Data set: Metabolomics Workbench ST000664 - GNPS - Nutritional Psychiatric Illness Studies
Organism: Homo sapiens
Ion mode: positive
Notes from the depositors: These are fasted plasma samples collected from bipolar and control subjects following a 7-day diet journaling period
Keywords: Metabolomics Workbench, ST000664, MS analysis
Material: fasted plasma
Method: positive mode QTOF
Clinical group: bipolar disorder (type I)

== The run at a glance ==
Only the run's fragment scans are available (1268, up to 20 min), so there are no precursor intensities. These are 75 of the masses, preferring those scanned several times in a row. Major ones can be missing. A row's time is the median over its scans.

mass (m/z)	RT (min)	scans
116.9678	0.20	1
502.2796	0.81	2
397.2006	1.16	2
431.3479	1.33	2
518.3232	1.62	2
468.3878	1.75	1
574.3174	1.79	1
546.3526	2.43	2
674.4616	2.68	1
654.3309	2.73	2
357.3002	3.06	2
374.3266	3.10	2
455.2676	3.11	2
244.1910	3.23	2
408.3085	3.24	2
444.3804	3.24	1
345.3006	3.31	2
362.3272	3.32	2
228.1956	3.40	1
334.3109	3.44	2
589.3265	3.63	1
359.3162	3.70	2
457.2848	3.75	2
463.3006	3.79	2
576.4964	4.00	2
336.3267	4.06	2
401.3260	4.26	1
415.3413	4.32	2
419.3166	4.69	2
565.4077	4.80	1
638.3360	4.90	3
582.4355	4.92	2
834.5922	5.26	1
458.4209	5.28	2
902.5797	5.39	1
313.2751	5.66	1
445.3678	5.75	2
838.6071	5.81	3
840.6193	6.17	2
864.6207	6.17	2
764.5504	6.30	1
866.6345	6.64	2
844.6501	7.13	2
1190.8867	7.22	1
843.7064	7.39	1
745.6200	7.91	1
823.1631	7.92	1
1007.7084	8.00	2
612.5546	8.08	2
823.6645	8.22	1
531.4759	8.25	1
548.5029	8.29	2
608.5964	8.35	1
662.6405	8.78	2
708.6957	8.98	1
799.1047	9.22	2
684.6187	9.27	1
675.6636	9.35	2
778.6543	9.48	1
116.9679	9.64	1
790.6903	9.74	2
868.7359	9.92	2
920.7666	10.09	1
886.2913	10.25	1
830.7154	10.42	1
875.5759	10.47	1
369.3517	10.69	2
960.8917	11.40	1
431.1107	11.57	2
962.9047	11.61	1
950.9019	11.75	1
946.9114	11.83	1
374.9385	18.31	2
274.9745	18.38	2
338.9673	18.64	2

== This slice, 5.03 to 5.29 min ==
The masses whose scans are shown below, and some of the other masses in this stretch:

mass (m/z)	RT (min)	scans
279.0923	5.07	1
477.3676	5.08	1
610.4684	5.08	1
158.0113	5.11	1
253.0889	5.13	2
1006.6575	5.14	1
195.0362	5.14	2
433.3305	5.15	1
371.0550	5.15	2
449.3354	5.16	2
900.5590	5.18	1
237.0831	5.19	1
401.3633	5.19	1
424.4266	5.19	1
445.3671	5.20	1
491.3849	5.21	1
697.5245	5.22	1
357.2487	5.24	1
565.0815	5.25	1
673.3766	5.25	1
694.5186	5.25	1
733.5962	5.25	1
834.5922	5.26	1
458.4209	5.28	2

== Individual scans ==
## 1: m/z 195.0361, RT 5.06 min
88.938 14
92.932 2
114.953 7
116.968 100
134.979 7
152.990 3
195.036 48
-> Likely inorganic or metal-containing ion.

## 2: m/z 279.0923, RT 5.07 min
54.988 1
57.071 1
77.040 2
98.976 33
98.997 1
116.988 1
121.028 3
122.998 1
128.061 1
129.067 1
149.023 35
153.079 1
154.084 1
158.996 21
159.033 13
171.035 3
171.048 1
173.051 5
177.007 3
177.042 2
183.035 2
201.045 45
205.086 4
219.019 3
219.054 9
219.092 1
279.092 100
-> Triphenylphosphine oxide, O=P(c1ccccc1)(c1ccccc1)c1ccccc1 or a close isomer (C18H15OP, [M+H]+).

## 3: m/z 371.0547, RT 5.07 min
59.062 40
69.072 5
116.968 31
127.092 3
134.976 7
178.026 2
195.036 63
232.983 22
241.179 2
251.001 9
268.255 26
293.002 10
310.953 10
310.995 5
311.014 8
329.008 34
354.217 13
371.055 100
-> Likely metal adduct ion. This scan alone may not settle the call.

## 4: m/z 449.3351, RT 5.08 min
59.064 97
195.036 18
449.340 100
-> Tentative composition C29H46NaO2+. This ion alone may not settle the call.

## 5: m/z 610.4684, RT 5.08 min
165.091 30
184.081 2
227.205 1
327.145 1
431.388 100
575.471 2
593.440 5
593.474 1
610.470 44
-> [M+NH4]+ of C35H60O7; a weak lead is Cc1c(C)c2c(c(C)c1OC1OC(CO)C(O)C(O)C1O)CCC(C)(CCCC(C)CCCC(C)CCCC(C)C)O2 or something close to it. Likely class: Prenol lipids.
Peak formulas, by exact mass:
  610.470: C35H64NO7+ precursor
  593.440: C35H61O7+ (NH3 lost)
  431.388: C29H51O2+
  165.091: C10H13O2+

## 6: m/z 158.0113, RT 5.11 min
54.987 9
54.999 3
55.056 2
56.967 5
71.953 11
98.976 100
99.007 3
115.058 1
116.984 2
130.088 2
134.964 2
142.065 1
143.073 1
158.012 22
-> Likely inorganic or metal-containing ion.

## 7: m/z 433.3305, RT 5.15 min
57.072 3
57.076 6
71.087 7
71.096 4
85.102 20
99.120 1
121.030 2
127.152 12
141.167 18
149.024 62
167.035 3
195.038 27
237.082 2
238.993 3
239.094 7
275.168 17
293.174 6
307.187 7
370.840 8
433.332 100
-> Composition C27H45O4+; not identified further. This scan alone may not settle the call.

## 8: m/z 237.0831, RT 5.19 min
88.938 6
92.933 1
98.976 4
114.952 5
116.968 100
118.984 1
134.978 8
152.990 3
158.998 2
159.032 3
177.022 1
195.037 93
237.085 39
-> Likely inorganic or metal-containing ion.

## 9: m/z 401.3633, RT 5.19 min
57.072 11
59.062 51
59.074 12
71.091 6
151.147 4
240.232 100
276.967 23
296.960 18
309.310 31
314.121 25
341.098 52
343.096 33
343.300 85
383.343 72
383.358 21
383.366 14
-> Tentative composition C24H49O4+. This scan alone may not settle the call.

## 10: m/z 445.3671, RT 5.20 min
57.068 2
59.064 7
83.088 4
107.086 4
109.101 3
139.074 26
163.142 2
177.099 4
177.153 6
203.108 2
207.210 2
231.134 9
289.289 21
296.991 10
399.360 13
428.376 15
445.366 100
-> Composition C29H49O3+; not identified further. This scan alone may not settle the call.

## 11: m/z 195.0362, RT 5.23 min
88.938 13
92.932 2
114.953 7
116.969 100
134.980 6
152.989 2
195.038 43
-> Likely inorganic or metal-containing ion.

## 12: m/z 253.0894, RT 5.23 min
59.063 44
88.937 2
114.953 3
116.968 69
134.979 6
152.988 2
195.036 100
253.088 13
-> Composition C9H17O8+; not identified further. May be an in-source fragment. Some main peaks are unassigned, so the spectrum may be mixed.

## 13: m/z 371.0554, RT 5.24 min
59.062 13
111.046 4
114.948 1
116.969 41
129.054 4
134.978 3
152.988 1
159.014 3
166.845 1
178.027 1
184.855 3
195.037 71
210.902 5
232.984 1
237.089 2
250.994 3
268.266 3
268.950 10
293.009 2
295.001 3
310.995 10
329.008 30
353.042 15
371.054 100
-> Likely metal adduct ion. This scan alone may not settle the call.

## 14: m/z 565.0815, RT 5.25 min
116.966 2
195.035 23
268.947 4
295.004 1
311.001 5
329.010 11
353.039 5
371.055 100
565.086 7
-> Ranked ion formulas (unconfirmed): C16H27N2O16P2+, score 0.35. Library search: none.

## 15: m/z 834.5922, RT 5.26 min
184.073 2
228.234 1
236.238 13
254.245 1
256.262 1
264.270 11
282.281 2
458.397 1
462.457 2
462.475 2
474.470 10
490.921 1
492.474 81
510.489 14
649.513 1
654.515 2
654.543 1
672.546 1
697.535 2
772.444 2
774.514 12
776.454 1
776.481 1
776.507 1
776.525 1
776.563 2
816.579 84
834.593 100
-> Tentatively the lipid Hex2Cer 32:1;O2 (C44H83NO13, [M+H]+).
Peak formulas, by exact mass:
  834.593: C44H84NO13+ precursor
  816.579: C44H82NO12+ (H2O lost)
  510.489: C32H64NO3+
  474.470: C32H60NO+
  264.270: C18H34N+
  236.238: C16H30N+

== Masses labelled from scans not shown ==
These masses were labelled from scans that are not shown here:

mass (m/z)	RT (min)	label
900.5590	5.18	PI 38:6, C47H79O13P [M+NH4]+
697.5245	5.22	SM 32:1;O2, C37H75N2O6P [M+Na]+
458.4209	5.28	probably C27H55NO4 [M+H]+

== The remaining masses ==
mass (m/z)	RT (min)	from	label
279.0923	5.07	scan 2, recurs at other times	likely Triphenylphosphine oxide or an isomer, C18H15OP [M+H]+, usually a lab contaminant (perhaps background, or a peak's tail)
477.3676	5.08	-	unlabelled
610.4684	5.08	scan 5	tentatively Cc1c(C)c2c(c(C)c1OC1OC(CO)C(O)C(O)C1O)CCC(C)(CCCC(C)CCCC(C)CCCC(C)C)O2 or an isomer, C35H60O7 [M+NH4]+
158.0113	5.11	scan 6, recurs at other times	probably an inorganic or metal-containing ion (perhaps background, or a peak's tail)
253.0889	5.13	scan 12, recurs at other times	probably C9H17O8+ (the spectrum may be mixed) (perhaps background, or a peak's tail)
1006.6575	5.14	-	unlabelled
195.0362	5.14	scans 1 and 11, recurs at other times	probably an inorganic or metal-containing ion (perhaps background, or a peak's tail)
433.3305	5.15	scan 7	probably C27H45O4+
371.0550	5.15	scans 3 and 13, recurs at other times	probably a metal adduct ion (perhaps background, or a peak's tail)
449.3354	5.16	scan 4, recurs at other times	tentatively C29H46NaO2+ (perhaps background, or a peak's tail)
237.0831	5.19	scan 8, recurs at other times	probably an inorganic or metal-containing ion (perhaps background, or a peak's tail)
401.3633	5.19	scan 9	tentatively C24H49O4+
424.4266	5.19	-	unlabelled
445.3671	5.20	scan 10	probably C29H49O3+
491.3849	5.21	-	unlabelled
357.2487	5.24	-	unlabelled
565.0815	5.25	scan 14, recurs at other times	unlabelled (perhaps background, or a peak's tail)
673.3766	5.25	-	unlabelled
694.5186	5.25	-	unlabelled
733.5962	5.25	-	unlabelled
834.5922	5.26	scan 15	tentatively Hex2Cer 32:1;O2, C44H83NO13 [M+H]+